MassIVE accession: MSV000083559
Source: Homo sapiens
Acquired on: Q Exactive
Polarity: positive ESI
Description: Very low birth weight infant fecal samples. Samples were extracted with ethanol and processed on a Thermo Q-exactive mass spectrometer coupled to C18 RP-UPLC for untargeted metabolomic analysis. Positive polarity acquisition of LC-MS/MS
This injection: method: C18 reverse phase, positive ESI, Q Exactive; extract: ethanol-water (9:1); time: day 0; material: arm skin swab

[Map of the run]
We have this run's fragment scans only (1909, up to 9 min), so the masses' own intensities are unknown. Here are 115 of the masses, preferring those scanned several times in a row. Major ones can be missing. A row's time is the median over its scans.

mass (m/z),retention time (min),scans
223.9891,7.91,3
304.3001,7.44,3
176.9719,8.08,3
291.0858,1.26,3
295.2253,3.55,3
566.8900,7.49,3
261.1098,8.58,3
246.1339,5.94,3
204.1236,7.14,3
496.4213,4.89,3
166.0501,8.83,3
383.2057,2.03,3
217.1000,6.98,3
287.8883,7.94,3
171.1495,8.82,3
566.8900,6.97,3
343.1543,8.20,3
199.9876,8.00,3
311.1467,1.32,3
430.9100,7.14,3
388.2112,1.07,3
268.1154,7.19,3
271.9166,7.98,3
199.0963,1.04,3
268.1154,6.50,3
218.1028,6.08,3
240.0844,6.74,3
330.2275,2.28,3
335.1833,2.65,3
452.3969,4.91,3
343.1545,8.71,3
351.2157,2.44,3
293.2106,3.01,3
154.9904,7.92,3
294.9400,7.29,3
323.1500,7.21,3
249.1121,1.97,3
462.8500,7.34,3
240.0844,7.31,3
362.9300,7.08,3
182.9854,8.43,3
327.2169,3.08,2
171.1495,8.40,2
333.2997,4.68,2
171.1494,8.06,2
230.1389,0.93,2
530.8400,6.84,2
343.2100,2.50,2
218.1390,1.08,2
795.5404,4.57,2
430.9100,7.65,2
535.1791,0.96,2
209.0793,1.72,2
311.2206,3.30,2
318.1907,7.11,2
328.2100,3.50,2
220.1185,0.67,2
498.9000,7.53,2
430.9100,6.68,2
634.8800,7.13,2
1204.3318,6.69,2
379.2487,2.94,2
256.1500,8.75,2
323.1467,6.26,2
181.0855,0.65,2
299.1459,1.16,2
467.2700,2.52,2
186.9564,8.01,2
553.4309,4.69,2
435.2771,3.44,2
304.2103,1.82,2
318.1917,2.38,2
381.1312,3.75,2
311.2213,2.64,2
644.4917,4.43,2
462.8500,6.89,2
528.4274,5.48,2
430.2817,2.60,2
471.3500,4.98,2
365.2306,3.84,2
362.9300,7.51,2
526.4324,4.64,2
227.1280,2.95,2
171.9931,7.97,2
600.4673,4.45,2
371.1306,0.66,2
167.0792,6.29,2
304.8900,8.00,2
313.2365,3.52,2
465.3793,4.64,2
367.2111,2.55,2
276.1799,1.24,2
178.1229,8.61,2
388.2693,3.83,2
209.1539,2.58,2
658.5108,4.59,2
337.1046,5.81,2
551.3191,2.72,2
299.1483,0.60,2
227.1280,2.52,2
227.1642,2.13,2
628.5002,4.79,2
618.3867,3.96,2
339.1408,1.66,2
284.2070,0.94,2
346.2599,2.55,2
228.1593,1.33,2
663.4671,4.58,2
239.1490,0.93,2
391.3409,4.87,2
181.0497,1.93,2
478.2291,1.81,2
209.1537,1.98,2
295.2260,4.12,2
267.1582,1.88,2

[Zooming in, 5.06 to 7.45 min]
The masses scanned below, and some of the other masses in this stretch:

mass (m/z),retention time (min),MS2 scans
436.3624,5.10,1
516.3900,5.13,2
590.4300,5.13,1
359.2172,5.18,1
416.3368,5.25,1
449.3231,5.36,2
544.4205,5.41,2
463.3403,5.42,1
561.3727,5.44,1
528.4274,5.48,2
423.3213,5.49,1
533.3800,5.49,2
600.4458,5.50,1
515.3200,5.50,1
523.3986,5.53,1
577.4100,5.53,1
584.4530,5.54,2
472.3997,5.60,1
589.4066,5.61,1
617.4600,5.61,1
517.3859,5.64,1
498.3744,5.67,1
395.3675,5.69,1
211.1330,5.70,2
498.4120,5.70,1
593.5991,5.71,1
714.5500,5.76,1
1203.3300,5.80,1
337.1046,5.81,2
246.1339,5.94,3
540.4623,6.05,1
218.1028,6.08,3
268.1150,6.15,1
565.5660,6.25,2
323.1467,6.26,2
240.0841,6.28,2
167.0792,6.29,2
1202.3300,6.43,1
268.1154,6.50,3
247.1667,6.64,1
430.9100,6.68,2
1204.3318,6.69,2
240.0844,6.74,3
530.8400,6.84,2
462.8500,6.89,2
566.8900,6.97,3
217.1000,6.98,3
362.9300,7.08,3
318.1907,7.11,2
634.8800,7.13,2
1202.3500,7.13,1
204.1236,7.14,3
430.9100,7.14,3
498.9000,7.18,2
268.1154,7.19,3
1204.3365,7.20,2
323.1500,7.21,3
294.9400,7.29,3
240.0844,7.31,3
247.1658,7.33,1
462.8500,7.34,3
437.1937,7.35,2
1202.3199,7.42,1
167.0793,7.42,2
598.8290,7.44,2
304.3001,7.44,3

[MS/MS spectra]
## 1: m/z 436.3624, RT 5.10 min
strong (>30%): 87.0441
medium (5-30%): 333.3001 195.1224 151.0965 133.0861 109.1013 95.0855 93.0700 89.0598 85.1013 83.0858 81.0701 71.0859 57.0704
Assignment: Likely formula C23H46O6 ([M+NH4]+, ion C23H50NO6+). A better scan would help confirm this. Estimated probability 0.77.
Ranked candidates for C23H46O6 [M+NH4]+: 2-[2-[2-(2-tridecoxyethoxy)ethoxy]ethoxy]ethyl acetate, CCCCCCCCCCCCCOCCOCCOCCOCCOC(C)=O, p=0.35; none of these, p=0.65
Assigned peaks: 333.3001 = C19H41O4+; 195.1224 = C8H19O5+; 151.0965 = C6H15O4+; 109.1013 = C8H13+; 95.0855 = C7H11+; 93.0700 = C7H9+; 87.0441 = C4H7O2+; 85.1013 = C6H13+; 83.0858 = C6H11+; 81.0701 = C6H9+; 71.0859 = C5H11+; 57.0704 = C4H9+

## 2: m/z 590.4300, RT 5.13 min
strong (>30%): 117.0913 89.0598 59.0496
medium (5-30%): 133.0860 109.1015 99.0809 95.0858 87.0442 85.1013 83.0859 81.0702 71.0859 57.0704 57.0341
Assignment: Low-mass fragments fit 109.1015 C8H13+, 99.0809 C6H11O+, 95.0858 C7H11+, 89.0598 C4H9O2+, 87.0442 C4H7O2+, 85.1013 C6H13+, 83.0859 C6H11+, 81.0702 C6H9+, 71.0859 C5H11+, 59.0496 C3H7O+, 57.0704 C4H9+, 57.0341 C3H5O+. Often a marker: 89.0598 (polyethylene glycol unit); isomers are possible. Formula: undetermined. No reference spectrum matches.

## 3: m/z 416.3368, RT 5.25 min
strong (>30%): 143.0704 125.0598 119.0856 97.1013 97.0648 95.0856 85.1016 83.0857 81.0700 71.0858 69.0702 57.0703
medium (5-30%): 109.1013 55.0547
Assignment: Likely formula C23H42O5 ([M+NH4]+, ion C23H46NO5+). Estimated probability 0.97.
Assigned peaks: 143.0704 = C7H11O3+; 125.0598 = C7H9O2+; 119.0856 = C9H11+; 109.1013 = C8H13+; 97.1013 = C7H13+; 97.0648 = C6H9O+; 95.0856 = C7H11+; 85.1016 = C6H13+; 83.0857 = C6H11+; 81.0700 = C6H9+; 71.0858 = C5H11+; 69.0702 = C5H9+; 57.0703 = C4H9+; 55.0547 = C4H7+

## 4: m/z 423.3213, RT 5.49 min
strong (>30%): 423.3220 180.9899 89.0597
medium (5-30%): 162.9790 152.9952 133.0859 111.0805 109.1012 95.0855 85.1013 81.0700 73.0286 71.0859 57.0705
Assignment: Low-mass fragments fit 109.1012 C8H13+, 95.0855 C7H11+, 89.0597 C4H9O2+, 85.1013 C6H13+, 81.0700 C6H9+, 73.0286 C3H5O2+, 71.0859 C5H11+, 57.0705 C4H9+. Often a marker: 89.0597 (polyethylene glycol unit); isomers are possible. Formula: undetermined. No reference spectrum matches.

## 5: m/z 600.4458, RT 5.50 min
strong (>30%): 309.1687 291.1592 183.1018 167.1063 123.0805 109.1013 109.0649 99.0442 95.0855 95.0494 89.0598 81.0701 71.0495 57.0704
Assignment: Best ion formula, uncertain: C33H62NO8+. A better scan would help confirm this. Estimated probability 0.73.
Assigned peaks: 309.1687 = C17H25O5+; 291.1592 = C17H23O4+; 183.1018 = C10H15O3+; 167.1063 = C10H15O2+; 109.1013 = C8H13+; 109.0649 = C7H9O+; 99.0442 = C5H7O2+; 95.0855 = C7H11+; 95.0494 = C6H7O+; 81.0701 = C6H9+; 71.0495 = C4H7O+; 57.0704 = C4H9+

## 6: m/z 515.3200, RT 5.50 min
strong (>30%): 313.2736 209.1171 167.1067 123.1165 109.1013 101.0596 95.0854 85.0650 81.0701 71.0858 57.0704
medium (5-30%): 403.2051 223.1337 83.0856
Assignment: Low-mass fragments fit 123.1165 C9H15+, 109.1013 C8H13+, 95.0854 C7H11+, 83.0856 C6H11+, 81.0701 C6H9+, 71.0858 C5H11+, 57.0704 C4H9+. Candidate ion formulas, none certain: C27H47O9+, score 0.37. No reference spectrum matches.

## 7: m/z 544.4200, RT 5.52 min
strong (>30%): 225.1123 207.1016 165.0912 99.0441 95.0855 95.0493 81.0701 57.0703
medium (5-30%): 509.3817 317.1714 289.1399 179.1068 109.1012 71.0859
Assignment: Likely formula C30H54O7 ([M+NH4]+, ion C30H58NO7+). Estimated probability 0.83.
Assigned peaks: 509.3817 = C30H53O6+; 225.1123 = C12H17O4+; 207.1016 = C12H15O3+; 179.1068 = C11H15O2+; 165.0912 = C10H13O2+; 109.1012 = C8H13+; 99.0441 = C5H7O2+; 95.0855 = C7H11+; 95.0493 = C6H7O+; 81.0701 = C6H9+; 71.0859 = C5H11+; 57.0703 = C4H9+

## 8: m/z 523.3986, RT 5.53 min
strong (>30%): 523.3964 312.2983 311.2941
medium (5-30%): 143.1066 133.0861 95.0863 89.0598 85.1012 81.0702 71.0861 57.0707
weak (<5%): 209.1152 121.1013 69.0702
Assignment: Low-mass fragments fit 95.0863 C7H11+, 89.0598 C4H9O2+, 85.1012 C6H13+, 81.0702 C6H9+, 71.0861 C5H11+, 57.0707 C4H9+. Often a marker: 89.0598 (polyethylene glycol unit); isomers are possible. Formula: undetermined. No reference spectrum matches.

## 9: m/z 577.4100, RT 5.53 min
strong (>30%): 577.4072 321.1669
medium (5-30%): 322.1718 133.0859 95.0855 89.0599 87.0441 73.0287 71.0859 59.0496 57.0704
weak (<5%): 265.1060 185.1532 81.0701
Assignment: Best ion formula, uncertain: C32H58NaO7+. Estimated probability 0.64.
Assigned peaks: 577.4072 = C32H58NaO7+ precursor; 321.1669 = C16H26NaO5+; 185.1532 = C11H21O2+; 95.0855 = C7H11+; 87.0441 = C4H7O2+; 81.0701 = C6H9+; 73.0287 = C3H5O2+; 71.0859 = C5H11+; 59.0496 = C3H7O+; 57.0704 = C4H9+

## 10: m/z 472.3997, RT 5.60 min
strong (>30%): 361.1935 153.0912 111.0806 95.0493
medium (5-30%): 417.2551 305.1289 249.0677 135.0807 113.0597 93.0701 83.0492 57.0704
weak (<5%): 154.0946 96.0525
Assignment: Best ion formula, uncertain: C27H54NO5+. Estimated probability 0.51.
Assigned peaks: 153.0912 = C9H13O2+; 135.0807 = C9H11O+; 113.0597 = C6H9O2+; 111.0806 = C7H11O+; 95.0493 = C6H7O+; 93.0701 = C7H9+; 83.0492 = C5H7O+; 57.0704 = C4H9+

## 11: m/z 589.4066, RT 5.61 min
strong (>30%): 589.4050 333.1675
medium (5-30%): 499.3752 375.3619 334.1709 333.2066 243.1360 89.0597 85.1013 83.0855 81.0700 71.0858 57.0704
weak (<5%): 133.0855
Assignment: Best ion formula, uncertain: C33H58NaO7+. A better scan would help confirm this. Estimated probability 0.79.
Assigned peaks: 589.4050 = C33H58NaO7+ precursor; 333.2066 = C20H29O4+; 333.1675 = C17H26NaO5+; 243.1360 = C14H20NaO2+; 85.1013 = C6H13+; 83.0855 = C6H11+; 81.0700 = C6H9+; 71.0858 = C5H11+; 57.0704 = C4H9+

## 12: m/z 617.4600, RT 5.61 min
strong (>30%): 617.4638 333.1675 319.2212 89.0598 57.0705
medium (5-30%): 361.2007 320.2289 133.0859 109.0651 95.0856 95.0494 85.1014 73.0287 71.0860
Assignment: Best ion formula, uncertain: C32H66NaO9+. Estimated probability 0.87. Likely class: Organooxygen compounds. This ion alone may not settle the call.
Assigned peaks: 617.4638 = C32H66NaO9+ precursor; 109.0651 = C7H9O+; 95.0856 = C7H11+; 95.0494 = C6H7O+; 85.1014 = C6H13+; 73.0287 = C3H5O2+; 71.0860 = C5H11+; 57.0705 = C4H9+

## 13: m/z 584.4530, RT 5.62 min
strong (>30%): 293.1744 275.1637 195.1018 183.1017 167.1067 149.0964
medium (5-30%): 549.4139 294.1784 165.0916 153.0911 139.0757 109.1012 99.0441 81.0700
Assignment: Best ion formula, uncertain: C33H62NO7+. Estimated probability 0.58.
Assigned peaks: 549.4139 = C33H57O6+; 293.1744 = C17H25O4+; 275.1637 = C17H23O3+; 195.1018 = C11H15O3+; 183.1017 = C10H15O3+; 167.1067 = C10H15O2+; 165.0916 = C10H13O2+; 153.0911 = C9H13O2+; 149.0964 = C10H13O+; 139.0757 = C8H11O2+; 109.1012 = C8H13+; 99.0441 = C5H7O2+; 81.0700 = C6H9+

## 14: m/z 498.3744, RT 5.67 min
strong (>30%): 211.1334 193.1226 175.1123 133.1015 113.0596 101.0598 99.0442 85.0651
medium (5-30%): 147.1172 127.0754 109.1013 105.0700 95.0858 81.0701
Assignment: Low-mass fragments fit 147.1172 C11H15+, 133.1015 C10H13+, 109.1013 C8H13+, 105.0700 C8H9+, 95.0858 C7H11+, 81.0701 C6H9+. Formula: undetermined. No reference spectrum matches.

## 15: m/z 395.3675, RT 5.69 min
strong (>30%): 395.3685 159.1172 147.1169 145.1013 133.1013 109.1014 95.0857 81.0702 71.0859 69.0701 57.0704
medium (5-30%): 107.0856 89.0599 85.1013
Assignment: Likely formula C29H50O2 ([M+H-2H2O]+, ion C29H47+). Estimated probability 0.86. Likely class: Steroids and steroid derivatives.
Assigned peaks: 395.3685 = C29H47+ precursor; 159.1172 = C12H15+; 147.1169 = C11H15+; 145.1013 = C11H13+; 133.1013 = C10H13+; 109.1014 = C8H13+; 107.0856 = C8H11+; 95.0857 = C7H11+; 85.1013 = C6H13+; 81.0702 = C6H9+; 71.0859 = C5H11+; 69.0701 = C5H9+; 57.0704 = C4H9+

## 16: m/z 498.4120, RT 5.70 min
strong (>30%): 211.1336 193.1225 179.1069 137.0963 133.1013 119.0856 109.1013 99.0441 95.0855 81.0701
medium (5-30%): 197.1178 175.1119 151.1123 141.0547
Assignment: Best ion formula, uncertain: C29H56NO5+. This ion alone may not settle the call. Estimated probability 0.60.
Assigned peaks: 211.1336 = C12H19O3+; 197.1178 = C11H17O3+; 193.1225 = C12H17O2+; 179.1069 = C11H15O2+; 175.1119 = C12H15O+; 151.1123 = C10H15O+; 141.0547 = C7H9O3+; 137.0963 = C9H13O+; 133.1013 = C10H13+; 119.0856 = C9H11+; 109.1013 = C8H13+; 99.0441 = C5H7O2+; 95.0855 = C7H11+; 81.0701 = C6H9+

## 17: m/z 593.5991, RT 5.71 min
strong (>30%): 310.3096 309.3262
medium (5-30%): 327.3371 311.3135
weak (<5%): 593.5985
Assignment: Likely CCCCCCCCCCCCCCCCCC(=O)NCCNC(=O)CCCCCCCCCCCCCCCCC or a close isomer (C38H76N2O2, [M+H]+). Estimated probability 0.75. Likely class: Fatty Acyls.
Assigned peaks: 593.5985 = C38H77N2O2+ precursor; 327.3371 = C20H43N2O+; 310.3096 = C20H40NO+; 309.3262 = C20H41N2+

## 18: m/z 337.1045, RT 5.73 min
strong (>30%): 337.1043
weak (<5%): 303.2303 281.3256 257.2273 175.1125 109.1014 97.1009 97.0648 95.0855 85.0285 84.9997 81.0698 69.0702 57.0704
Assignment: Best ion formula, uncertain: C18H18NaO5+. Estimated probability 0.63.
Assigned peaks: 337.1043 = C18H18NaO5+ precursor; 175.1125 = C12H15O+; 109.1014 = C8H13+; 97.1009 = C7H13+; 97.0648 = C6H9O+; 95.0855 = C7H11+; 85.0285 = C4H5O2+; 81.0698 = C6H9+; 69.0702 = C5H9+; 57.0704 = C4H9+

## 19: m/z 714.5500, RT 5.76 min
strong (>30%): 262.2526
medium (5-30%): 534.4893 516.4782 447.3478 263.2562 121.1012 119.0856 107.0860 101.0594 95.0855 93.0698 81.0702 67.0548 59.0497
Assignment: A weak lead: HexCer 34:2;O3, C40H75NO9, [M+H]+. Estimated probability 0.61.
Assigned peaks: 534.4893 = C34H64NO3+; 516.4782 = C34H62NO2+; 262.2526 = C18H32N+; 119.0856 = C9H11+; 107.0860 = C8H11+; 101.0594 = C5H9O2+; 95.0855 = C7H11+; 93.0698 = C7H9+; 81.0702 = C6H9+; 67.0548 = C5H7+; 59.0497 = C3H7O+

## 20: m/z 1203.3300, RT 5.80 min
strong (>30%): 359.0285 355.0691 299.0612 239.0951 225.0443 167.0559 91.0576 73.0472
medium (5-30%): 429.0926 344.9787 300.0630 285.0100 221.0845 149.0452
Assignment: Likely siloxane background ion. Estimated probability 0.95.

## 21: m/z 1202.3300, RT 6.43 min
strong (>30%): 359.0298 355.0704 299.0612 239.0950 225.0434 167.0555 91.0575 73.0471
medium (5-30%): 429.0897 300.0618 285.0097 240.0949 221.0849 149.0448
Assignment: Likely siloxane background ion. Estimated probability 0.95.

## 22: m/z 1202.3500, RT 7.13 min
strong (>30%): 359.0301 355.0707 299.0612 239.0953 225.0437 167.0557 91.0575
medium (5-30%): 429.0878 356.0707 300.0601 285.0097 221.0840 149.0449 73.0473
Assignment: Likely siloxane background ion. Estimated probability 0.95.

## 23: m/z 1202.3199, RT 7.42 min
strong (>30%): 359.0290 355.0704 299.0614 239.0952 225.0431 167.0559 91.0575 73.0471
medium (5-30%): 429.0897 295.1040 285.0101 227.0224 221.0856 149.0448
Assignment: Likely siloxane background ion. Estimated probability 0.95.

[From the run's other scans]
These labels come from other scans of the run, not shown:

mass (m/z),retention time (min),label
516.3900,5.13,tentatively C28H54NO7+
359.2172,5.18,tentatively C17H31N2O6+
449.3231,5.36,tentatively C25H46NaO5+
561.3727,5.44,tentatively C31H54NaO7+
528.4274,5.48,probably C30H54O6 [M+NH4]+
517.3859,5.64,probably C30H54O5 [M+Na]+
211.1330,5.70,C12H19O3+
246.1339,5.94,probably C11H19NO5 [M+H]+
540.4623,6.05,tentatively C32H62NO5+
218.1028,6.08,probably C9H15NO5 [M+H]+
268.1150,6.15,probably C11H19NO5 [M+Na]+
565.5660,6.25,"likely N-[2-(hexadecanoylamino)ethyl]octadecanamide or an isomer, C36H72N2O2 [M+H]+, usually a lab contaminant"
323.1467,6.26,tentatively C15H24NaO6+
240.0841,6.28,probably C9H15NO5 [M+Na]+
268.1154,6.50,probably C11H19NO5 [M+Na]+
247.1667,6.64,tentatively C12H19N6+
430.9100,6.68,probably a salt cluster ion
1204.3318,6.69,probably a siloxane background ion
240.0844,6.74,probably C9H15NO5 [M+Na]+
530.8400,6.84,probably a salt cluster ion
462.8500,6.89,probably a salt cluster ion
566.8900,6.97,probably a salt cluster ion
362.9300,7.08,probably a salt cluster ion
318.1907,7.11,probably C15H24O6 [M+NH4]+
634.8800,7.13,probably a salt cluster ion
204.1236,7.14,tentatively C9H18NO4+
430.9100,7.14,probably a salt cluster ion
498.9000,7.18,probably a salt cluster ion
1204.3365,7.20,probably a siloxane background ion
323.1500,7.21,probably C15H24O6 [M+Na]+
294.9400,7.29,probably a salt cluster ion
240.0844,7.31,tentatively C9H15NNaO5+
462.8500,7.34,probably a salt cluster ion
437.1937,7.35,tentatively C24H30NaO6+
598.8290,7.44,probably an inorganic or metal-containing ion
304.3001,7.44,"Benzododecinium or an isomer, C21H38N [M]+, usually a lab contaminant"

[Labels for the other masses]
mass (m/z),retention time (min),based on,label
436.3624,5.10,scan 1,probably C23H46O6 [M+NH4]+
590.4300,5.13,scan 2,not assigned
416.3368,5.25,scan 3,probably C23H42O5 [M+NH4]+
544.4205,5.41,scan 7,probably C30H54O7 [M+NH4]+
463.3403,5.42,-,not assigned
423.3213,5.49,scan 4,not assigned
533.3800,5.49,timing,probably [M+Na]+ of the molecule that gives 528.4274 (C30H54O6)
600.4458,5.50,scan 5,tentatively C33H62NO8+
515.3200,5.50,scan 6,not assigned
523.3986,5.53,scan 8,not assigned
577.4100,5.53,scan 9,tentatively C32H58NaO7+
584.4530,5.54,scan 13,tentatively C33H62NO7+
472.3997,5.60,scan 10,tentatively C27H54NO5+
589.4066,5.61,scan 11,tentatively C33H58NaO7+
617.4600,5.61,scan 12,tentatively C32H66NaO9+
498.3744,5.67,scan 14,not assigned
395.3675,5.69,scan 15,probably C29H50O2 [M+H-2H2O]+
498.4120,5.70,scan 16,tentatively C29H56NO5+
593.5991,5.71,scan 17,"likely CCCCCCCCCCCCCCCCCC(=O)NCCNC(=O)CCCCCCCCCCCCCCCCC or an isomer, C38H76N2O2 [M+H]+, usually a lab contaminant"
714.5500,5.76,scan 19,"tentatively HexCer 34:2;O3, C40H75NO9 [M+H]+"
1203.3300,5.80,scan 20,probably a siloxane background ion
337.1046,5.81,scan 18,tentatively C18H18NaO5+
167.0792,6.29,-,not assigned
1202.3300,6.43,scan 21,probably a siloxane background ion
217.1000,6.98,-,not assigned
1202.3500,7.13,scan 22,probably a siloxane background ion
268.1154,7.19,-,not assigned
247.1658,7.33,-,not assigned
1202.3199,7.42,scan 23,probably a siloxane background ion
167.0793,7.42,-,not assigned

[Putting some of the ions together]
- At 5.48 min, 2 masses probably come from one molecule, C30H54O6: 528.4274 [M+NH4]+ and 533.3800 [M+Na]+.